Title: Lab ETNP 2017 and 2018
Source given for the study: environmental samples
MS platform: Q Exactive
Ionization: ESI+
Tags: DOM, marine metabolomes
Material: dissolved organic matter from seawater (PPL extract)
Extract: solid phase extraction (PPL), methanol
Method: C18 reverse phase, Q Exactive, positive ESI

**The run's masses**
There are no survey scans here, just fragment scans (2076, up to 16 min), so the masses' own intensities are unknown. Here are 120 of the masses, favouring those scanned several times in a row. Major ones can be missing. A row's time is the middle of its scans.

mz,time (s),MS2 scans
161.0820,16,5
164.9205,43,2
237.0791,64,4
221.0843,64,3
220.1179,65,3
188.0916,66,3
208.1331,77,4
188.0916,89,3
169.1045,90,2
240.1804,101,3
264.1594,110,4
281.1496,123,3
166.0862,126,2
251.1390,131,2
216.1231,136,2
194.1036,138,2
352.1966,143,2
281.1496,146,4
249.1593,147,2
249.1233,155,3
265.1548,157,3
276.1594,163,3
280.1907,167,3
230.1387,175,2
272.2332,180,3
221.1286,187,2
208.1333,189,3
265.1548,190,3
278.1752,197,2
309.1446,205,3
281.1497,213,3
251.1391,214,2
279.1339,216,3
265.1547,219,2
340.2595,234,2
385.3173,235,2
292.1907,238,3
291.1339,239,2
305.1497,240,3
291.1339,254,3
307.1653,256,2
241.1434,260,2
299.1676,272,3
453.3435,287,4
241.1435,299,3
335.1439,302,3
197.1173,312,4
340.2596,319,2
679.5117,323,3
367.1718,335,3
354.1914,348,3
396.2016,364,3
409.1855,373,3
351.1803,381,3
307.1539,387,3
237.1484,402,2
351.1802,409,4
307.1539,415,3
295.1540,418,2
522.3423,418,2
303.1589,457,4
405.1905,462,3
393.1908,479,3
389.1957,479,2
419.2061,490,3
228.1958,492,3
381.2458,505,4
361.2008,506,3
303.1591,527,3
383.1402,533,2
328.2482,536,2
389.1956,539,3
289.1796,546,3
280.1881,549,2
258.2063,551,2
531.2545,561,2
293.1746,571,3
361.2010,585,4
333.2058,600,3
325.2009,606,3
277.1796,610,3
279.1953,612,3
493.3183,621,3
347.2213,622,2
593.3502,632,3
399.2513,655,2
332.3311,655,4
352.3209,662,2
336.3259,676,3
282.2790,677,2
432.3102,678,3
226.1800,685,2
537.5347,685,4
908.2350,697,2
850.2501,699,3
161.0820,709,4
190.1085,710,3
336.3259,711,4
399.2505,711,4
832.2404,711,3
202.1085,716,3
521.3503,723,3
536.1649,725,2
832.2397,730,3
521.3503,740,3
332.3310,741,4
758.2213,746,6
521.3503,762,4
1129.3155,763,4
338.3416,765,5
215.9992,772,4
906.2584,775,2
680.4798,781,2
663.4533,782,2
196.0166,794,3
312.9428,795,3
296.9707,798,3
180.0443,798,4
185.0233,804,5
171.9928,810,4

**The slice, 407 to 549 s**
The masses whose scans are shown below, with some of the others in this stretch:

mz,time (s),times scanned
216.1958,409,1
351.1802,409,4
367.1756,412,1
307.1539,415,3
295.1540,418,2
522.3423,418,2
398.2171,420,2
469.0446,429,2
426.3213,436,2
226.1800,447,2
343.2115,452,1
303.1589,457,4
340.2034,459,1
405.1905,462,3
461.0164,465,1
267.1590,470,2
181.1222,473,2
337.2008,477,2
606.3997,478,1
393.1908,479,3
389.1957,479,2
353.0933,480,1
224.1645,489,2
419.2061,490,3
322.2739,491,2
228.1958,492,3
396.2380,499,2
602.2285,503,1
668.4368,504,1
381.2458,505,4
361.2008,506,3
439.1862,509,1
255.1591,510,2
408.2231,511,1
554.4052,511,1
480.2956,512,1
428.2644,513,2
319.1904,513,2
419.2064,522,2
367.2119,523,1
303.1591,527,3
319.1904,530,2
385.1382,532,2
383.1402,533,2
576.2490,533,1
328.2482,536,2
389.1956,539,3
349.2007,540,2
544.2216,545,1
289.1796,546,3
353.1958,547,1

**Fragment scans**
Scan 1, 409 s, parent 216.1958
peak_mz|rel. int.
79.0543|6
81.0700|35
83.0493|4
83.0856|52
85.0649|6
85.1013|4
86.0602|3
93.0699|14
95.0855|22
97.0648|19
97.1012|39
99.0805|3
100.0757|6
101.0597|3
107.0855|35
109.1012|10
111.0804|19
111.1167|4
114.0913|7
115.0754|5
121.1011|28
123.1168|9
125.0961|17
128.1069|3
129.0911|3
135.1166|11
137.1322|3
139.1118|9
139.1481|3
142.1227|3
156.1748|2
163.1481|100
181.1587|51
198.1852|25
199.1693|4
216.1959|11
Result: Composition C12H26NO2+; not identified further.
Annotated peaks: 79.0543 C6H7+ | 81.0700 C6H9+ | 83.0493 C5H7O+ | 83.0856 C6H11+ | 85.0649 C5H9O+ | 85.1013 C6H13+ | 93.0699 C7H9+ | 95.0855 C7H11+ | 97.0648 C6H9O+ | 97.1012 C7H13+ | 100.0757 C5H10NO+ | 107.0855 C8H11+ | 109.1012 C8H13+ | 111.0804 C7H11O+ | 111.1167 C8H15+ | 114.0913 C6H12NO+ | 115.0754 C6H11O2+ | 123.1168 C9H15+ | 135.1166 C10H15+ | 139.1118 C9H15O+ | 163.1481 C12H19+ (2 H2O + NH3 lost) | 181.1587 C12H21O+ (H2O + NH3 lost) | 198.1852 C12H24NO+ (H2O lost) | 216.1959 precursor

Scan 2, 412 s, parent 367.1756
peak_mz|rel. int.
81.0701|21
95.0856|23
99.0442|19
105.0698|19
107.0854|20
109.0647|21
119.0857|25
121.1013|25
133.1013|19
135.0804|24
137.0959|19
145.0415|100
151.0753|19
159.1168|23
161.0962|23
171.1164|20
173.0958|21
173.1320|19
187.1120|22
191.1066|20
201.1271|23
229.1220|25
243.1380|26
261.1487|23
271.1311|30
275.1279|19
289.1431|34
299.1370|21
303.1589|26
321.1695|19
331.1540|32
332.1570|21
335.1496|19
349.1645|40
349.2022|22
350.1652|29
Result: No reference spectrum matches. Formula: undetermined. Neutral losses: H2O to 349.1645, 2 H2O to 331.1540, CH2O2 + H2O to 303.1589, C6H12O6 to 187.1120. Low-mass fragments fit 173.1320 C13H17+, 171.1164 C13H15+, 159.1168 C12H15+, 151.0753 C9H11O2+, 137.0959 C9H13O+, 135.0804 C9H11O+, 133.1013 C10H13+, 119.0857 C9H11+, 109.0647 C7H9O+, 107.0854 C8H11+, 105.0698 C8H9+, 99.0442 C5H7O2+, 95.0856 C7H11+, 81.0701 C6H9+.

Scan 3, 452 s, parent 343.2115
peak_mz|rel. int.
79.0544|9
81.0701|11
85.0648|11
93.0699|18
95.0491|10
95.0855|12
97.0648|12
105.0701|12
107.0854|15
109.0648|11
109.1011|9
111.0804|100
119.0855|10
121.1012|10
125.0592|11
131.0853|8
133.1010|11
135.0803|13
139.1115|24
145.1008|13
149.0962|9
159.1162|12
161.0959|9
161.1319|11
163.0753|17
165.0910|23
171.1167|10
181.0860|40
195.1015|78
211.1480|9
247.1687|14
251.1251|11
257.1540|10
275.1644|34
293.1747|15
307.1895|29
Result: Ion C18H31O6+, likely [M+H]+ of C18H30O6; structure open.
Annotated peaks: 79.0544 C6H7+ | 81.0701 C6H9+ | 85.0648 C5H9O+ | 93.0699 C7H9+ | 95.0491 C6H7O+ | 95.0855 C7H11+ | 97.0648 C6H9O+ | 105.0701 C8H9+ | 107.0854 C8H11+ | 109.0648 C7H9O+ | 109.1011 C8H13+ | 111.0804 C7H11O+ | 119.0855 C9H11+ | 125.0592 C7H9O2+ | 131.0853 C10H11+ | 133.1010 C10H13+ | 135.0803 C9H11O+ | 139.1115 C9H15O+ | 145.1008 C11H13+ | 149.0962 C10H13O+ | 159.1162 C12H15+ | 161.0959 C11H13O+ | 161.1319 C12H17+ | 163.0753 C10H11O2+ | 165.0910 C10H13O2+ | 171.1167 C13H15+ | 181.0860 C10H13O3+ | 195.1015 C11H15O3+ | 211.1480 C16H19+ | 247.1687 C16H23O2+ | 257.1540 C17H21O2+ | 275.1644 C17H23O3+ | 293.1747 C17H25O4+ | 307.1895 C18H27O4+ (2 H2O lost)

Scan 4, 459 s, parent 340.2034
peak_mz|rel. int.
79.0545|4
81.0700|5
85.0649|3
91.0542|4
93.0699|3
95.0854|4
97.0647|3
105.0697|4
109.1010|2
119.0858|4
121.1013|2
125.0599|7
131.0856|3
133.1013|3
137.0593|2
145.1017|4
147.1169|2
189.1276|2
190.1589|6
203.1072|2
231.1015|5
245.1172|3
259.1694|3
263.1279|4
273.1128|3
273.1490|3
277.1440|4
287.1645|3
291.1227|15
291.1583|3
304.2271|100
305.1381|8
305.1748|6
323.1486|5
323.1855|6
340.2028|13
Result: Best ion formula, uncertain: C19H31ClNO2+.
Annotated peaks: 81.0700 C6H9+ | 125.0599 C7H9O2+ | 190.1589 C13H20N+ | 304.2271 C19H30NO2+ (HCl lost) | 340.2028 precursor

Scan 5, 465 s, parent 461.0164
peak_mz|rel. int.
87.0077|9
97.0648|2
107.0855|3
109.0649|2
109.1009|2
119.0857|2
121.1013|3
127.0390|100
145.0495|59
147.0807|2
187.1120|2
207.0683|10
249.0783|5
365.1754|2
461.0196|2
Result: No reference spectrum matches. Formula: undetermined. Low-mass fragments fit 145.0495 C6H9O4+, 127.0390 C6H7O3+, 87.0077 C3H3O3+.

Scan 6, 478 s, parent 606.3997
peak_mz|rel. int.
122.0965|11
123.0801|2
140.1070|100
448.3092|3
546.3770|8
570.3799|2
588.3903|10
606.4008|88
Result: Best ion formula, uncertain: C34H56NO8+.
Annotated peaks: 122.0965 C8H12N+ | 140.1070 C8H14NO+ | 588.3903 C34H54NO7+ (H2O lost) | 606.4008 precursor

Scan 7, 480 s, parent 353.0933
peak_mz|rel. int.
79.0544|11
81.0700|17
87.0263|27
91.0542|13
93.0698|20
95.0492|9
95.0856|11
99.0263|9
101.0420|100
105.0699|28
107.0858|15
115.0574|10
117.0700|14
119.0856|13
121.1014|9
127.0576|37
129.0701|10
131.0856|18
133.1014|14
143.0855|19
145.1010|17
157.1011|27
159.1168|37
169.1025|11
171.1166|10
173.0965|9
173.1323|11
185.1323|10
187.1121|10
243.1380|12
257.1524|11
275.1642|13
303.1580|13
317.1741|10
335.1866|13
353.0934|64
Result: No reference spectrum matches. Formula: undetermined. Low-mass fragments fit 171.1166 C13H15+, 157.1011 C12H13+, 145.1010 C11H13+, 143.0855 C11H11+, 133.1014 C10H13+, 131.0856 C10H11+, 129.0701 C10H9+, 119.0856 C9H11+, 117.0700 C9H9+, 107.0858 C8H11+, 105.0699 C8H9+, 95.0856 C7H11+, 95.0492 C6H7O+, 93.0698 C7H9+, 91.0542 C7H7+, 81.0700 C6H9+, 79.0544 C6H7+.

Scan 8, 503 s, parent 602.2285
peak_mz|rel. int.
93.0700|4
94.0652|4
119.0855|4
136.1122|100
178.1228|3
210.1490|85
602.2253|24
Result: Formula only (level 4): ion C23H40NO17+; adduct uncertain.
Annotated peaks: 93.0700 C7H9+ | 94.0652 C6H8N+ | 136.1122 C9H14N+ | 210.1490 C12H20NO2+ | 602.2253 precursor

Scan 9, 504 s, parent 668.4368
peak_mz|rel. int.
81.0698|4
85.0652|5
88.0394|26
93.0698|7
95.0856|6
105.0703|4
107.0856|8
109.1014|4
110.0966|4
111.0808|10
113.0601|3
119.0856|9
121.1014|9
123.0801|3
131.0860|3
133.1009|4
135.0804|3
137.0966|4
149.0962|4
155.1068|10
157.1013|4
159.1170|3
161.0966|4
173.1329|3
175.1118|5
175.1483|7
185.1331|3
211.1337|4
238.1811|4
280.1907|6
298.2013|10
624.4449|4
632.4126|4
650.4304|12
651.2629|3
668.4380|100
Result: Composition C36H62NO10+; not identified further.
Annotated peaks: 81.0698 C6H9+ | 85.0652 C5H9O+ | 88.0394 C3H6NO2+ | 93.0698 C7H9+ | 95.0856 C7H11+ | 105.0703 C8H9+ | 107.0856 C8H11+ | 109.1014 C8H13+ | 110.0966 C7H12N+ | 111.0808 C7H11O+ | 113.0601 C6H9O2+ | 119.0856 C9H11+ | 123.0801 C8H11O+ | 131.0860 C10H11+ | 133.1009 C10H13+ | 135.0804 C9H11O+ | 137.0966 C9H13O+ | 149.0962 C10H13O+ | 155.1068 C9H15O2+ | 157.1013 C12H13+ | 159.1170 C12H15+ | 161.0966 C11H13O+ | 173.1329 C13H17+ | 175.1118 C12H15O+ | 175.1483 C13H19+ | 185.1331 C14H17+ | 211.1337 C12H19O3+ | 238.1811 C14H24NO2+ | 280.1907 C16H26NO3+ | 298.2013 C16H28NO4+ | 668.4380 precursor

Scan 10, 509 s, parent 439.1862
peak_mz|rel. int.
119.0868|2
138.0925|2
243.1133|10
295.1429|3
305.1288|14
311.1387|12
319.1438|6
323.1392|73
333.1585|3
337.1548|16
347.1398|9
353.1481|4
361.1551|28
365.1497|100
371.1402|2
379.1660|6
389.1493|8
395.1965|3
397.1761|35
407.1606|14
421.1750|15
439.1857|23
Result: Ion C24H27N2O6+, likely [M+H]+ of C24H26N2O6; structure open.
Annotated peaks: 243.1133 C14H15N2O2+ | 305.1288 C19H17N2O2+ | 311.1387 C18H19N2O3+ | 319.1438 C20H19N2O2+ | 323.1392 C19H19N2O3+ | 337.1548 C20H21N2O3+ | 347.1398 C21H19N2O3+ (C3H8O3 lost) | 361.1551 C22H21N2O3+ (C2H6O3 lost) | 365.1497 C21H21N2O4+ (C3H6O2 lost) | 379.1660 C22H23N2O4+ (C2H4O2 lost) | 389.1493 C23H21N2O4+ | 397.1761 C22H25N2O5+ (C2H2O lost) | 407.1606 C23H23N2O5+ (CH4O lost) | 421.1750 C24H25N2O5+ (H2O lost) | 439.1857 precursor

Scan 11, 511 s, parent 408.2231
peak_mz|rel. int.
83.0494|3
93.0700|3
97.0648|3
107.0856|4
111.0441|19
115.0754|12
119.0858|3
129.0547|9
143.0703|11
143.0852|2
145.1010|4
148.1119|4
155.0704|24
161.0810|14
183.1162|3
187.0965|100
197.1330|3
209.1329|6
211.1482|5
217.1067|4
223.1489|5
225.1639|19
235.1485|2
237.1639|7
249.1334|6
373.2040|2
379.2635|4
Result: Ion C18H34NO9+, likely [M+NH4]+ of C18H30O9; structure open. Class: Carboxylic acids and derivatives.
Annotated peaks: 107.0856 C8H11+ | 111.0441 C6H7O2+ | 115.0754 C6H11O2+ | 129.0547 C6H9O3+ | 143.0703 C7H11O3+ | 155.0704 C8H11O3+ | 161.0810 C7H13O4+ | 187.0965 C9H15O4+ | 209.1329 C16H17+ | 211.1482 C16H19+ | 217.1067 C10H17O5+ | 223.1489 C17H19+ | 225.1639 C17H21+ | 249.1334 C11H21O6+
Candidates for C18H30O9 [M+NH4]+, with the chance of each: COC(=O)CCCCC(=O)OCCOCCOC(=O)CCCCC(=O)OC (in silico) (0.16) | CCCC(C(=O)OC)C(=O)OCCOCCOC(=O)C(CCC)C(=O)OC (0.05) | COC(=O)C(C(=O)OCCOCCOC(=O)C(C(=O)OC)C(C)C)C(C)C (0.05) | other (0.74)

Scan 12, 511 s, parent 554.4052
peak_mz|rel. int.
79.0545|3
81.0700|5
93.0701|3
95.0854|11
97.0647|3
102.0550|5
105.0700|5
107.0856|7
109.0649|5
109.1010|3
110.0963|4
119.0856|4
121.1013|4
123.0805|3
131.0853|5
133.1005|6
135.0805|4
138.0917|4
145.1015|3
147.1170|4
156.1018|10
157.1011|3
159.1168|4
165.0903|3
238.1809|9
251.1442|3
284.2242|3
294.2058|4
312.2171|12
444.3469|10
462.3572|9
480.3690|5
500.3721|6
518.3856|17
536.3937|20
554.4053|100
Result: Ion C31H56NO7+, likely [M+H]+ of C31H55NO7; structure open.
Annotated peaks: 79.0545 C6H7+ | 81.0700 C6H9+ | 93.0701 C7H9+ | 95.0854 C7H11+ | 97.0647 C6H9O+ | 102.0550 C4H8NO2+ | 105.0700 C8H9+ | 107.0856 C8H11+ | 109.0649 C7H9O+ | 109.1010 C8H13+ | 110.0963 C7H12N+ | 119.0856 C9H11+ | 123.0805 C8H11O+ | 131.0853 C10H11+ | 133.1005 C10H13+ | 135.0805 C9H11O+ | 138.0917 C8H12NO+ | 145.1015 C11H13+ | 147.1170 C11H15+ | 156.1018 C8H14NO2+ | 157.1011 C12H13+ | 159.1168 C12H15+ | 165.0903 C10H13O2+ | 238.1809 C14H24NO2+ | 294.2058 C17H28NO3+ | 312.2171 C17H30NO4+ | 444.3469 C28H46NO3+ | 462.3572 C28H48NO4+ (C3H8O3 lost) | 480.3690 C28H50NO5+ (C3H6O2 lost) | 500.3721 C31H50NO4+ (3 H2O lost) | 518.3856 C31H52NO5+ (2 H2O lost) | 536.3937 C31H54NO6+ (H2O lost) | 554.4053 precursor

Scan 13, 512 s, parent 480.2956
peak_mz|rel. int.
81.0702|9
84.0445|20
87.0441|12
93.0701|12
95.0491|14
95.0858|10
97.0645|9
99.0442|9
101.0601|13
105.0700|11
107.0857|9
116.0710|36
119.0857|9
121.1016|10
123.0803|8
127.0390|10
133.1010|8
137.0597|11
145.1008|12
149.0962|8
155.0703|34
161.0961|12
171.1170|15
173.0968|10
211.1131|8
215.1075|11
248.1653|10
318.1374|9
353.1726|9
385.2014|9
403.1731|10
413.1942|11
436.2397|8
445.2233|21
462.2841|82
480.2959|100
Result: Composition C26H42NO7+; not identified further.
Annotated peaks: 81.0702 C6H9+ | 84.0445 C4H6NO+ | 87.0441 C4H7O2+ | 93.0701 C7H9+ | 95.0491 C6H7O+ | 95.0858 C7H11+ | 97.0645 C6H9O+ | 99.0442 C5H7O2+ | 101.0601 C5H9O2+ | 105.0700 C8H9+ | 107.0857 C8H11+ | 116.0710 C5H10NO2+ | 119.0857 C9H11+ | 123.0803 C8H11O+ | 127.0390 C6H7O3+ | 133.1010 C10H13+ | 137.0597 C8H9O2+ | 145.1008 C11H13+ | 149.0962 C10H13O+ | 155.0703 C8H11O3+ | 161.0961 C11H13O+ | 171.1170 C13H15+ | 173.0968 C12H13O+ | 215.1075 C14H15O2+ | 248.1653 C15H22NO2+ | 385.2014 C23H29O5+ | 462.2841 C26H40NO6+ (H2O lost) | 480.2959 precursor

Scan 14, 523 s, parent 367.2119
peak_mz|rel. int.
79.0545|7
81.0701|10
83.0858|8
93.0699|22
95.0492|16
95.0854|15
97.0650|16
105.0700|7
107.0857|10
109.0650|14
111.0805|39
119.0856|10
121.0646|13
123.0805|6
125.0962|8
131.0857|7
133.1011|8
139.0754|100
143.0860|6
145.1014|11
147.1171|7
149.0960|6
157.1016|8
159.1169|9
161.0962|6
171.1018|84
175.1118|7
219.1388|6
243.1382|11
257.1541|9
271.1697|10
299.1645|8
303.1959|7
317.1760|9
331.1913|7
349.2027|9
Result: Composition C20H31O6+; not identified further.
Annotated peaks: 79.0545 C6H7+ | 81.0701 C6H9+ | 83.0858 C6H11+ | 93.0699 C7H9+ | 95.0492 C6H7O+ | 95.0854 C7H11+ | 97.0650 C6H9O+ | 105.0700 C8H9+ | 107.0857 C8H11+ | 109.0650 C7H9O+ | 111.0805 C7H11O+ | 119.0856 C9H11+ | 121.0646 C8H9O+ | 123.0805 C8H11O+ | 125.0962 C8H13O+ | 131.0857 C10H11+ | 133.1011 C10H13+ | 139.0754 C8H11O2+ | 143.0860 C11H11+ | 145.1014 C11H13+ | 147.1171 C11H15+ | 149.0960 C10H13O+ | 157.1016 C12H13+ | 159.1169 C12H15+ | 161.0962 C11H13O+ | 171.1018 C9H15O3+ | 175.1118 C12H15O+ | 219.1388 C14H19O2+ | 257.1541 C17H21O2+ | 271.1697 C18H23O2+ | 299.1645 C19H23O3+ | 303.1959 C19H27O3+ (CH2O2 + H2O lost) | 331.1913 C20H27O4+ (2 H2O lost)

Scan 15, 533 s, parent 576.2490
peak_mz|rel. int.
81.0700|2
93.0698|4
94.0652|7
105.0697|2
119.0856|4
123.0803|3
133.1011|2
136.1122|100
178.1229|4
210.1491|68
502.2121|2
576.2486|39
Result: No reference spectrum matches. Tentative formulas, best first: C22H42NO16+, score 0.55; C35H34N3O5+, score 0.13. Assuming C22H42NO16+: assigned product ions: 210.1491 C12H20NO2+, 178.1229 C11H16NO+.

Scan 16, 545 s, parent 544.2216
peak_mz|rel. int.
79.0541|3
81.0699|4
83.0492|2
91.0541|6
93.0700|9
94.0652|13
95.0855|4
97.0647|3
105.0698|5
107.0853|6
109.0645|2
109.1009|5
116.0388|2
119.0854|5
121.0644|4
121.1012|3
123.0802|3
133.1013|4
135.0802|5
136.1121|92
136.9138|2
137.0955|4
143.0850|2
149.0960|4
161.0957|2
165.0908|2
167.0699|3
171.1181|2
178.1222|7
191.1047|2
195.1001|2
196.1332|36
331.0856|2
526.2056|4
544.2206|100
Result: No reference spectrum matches. Tentative formulas, best first: C25H38NO10S+, score 0.15. Low-mass fragments fit 136.1121 C9H14N+, 109.1009 C8H13+, 107.0853 C8H11+, 105.0698 C8H9+, 94.0652 C6H8N+, 93.0700 C7H9+, 91.0541 C7H7+.

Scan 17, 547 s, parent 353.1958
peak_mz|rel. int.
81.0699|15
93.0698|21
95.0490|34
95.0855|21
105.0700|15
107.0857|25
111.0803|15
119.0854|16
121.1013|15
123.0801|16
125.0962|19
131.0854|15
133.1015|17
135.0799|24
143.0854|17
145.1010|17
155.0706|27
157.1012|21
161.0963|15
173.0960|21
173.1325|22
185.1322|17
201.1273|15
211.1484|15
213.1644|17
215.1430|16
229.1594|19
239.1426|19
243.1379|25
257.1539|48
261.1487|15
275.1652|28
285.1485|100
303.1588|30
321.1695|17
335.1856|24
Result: Ion C19H29O6+, likely [M+H]+ of C19H28O6; structure open.
Annotated peaks: 81.0699 C6H9+ | 93.0698 C7H9+ | 95.0490 C6H7O+ | 95.0855 C7H11+ | 105.0700 C8H9+ | 107.0857 C8H11+ | 111.0803 C7H11O+ | 119.0854 C9H11+ | 123.0801 C8H11O+ | 125.0962 C8H13O+ | 131.0854 C10H11+ | 133.1015 C10H13+ | 135.0799 C9H11O+ | 143.0854 C11H11+ | 145.1010 C11H13+ | 155.0706 C8H11O3+ | 157.1012 C12H13+ | 161.0963 C11H13O+ | 173.0960 C12H13O+ | 173.1325 C13H17+ | 185.1322 C14H17+ | 201.1273 C14H17O+ | 211.1484 C16H19+ | 213.1644 C16H21+ | 215.1430 C15H19O+ | 229.1594 C16H21O+ | 239.1426 C17H19O+ | 243.1379 C16H19O2+ | 257.1539 C17H21O2+ | 261.1487 C16H21O3+ (C3H8O3 lost) | 275.1652 C17H23O3+ (C2H6O3 lost) | 285.1485 C18H21O3+ | 303.1588 C18H23O4+ | 321.1695 C18H25O5+ (CH4O lost) | 335.1856 C19H27O5+ (H2O lost)

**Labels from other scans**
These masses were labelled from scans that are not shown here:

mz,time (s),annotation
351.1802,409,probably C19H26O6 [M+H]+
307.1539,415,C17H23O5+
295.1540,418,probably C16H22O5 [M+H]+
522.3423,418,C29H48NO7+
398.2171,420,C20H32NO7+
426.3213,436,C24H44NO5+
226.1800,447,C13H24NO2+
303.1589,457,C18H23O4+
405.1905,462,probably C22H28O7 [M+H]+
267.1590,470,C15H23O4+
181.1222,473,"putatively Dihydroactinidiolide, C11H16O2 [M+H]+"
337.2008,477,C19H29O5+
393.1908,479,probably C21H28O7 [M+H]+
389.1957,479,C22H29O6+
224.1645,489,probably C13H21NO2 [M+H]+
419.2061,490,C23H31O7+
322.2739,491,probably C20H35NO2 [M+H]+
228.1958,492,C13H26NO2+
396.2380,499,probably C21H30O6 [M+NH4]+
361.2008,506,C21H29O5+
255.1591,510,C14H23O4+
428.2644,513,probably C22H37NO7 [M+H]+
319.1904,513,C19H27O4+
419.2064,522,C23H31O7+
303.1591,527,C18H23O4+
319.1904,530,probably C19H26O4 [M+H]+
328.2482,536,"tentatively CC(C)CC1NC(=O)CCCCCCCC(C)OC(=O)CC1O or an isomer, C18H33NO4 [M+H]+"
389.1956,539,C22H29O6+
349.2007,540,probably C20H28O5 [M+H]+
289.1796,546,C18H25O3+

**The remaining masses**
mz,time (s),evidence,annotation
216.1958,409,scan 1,C12H26NO2+
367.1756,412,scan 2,not assigned
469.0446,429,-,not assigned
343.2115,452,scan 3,probably C18H30O6 [M+H]+
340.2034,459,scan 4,tentatively C19H31ClNO2+
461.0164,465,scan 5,not assigned
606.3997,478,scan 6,tentatively C34H56NO8+
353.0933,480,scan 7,not assigned
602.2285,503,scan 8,C23H40NO17+
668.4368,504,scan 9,C36H62NO10+
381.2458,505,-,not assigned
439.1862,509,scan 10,probably C24H26N2O6 [M+H]+
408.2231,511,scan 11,probably C18H30O9 [M+NH4]+
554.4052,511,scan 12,probably C31H55NO7 [M+H]+
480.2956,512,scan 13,C26H42NO7+
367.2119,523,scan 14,C20H31O6+
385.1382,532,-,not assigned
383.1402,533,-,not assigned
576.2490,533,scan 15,not assigned
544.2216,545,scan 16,not assigned
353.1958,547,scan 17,probably C19H28O6 [M+H]+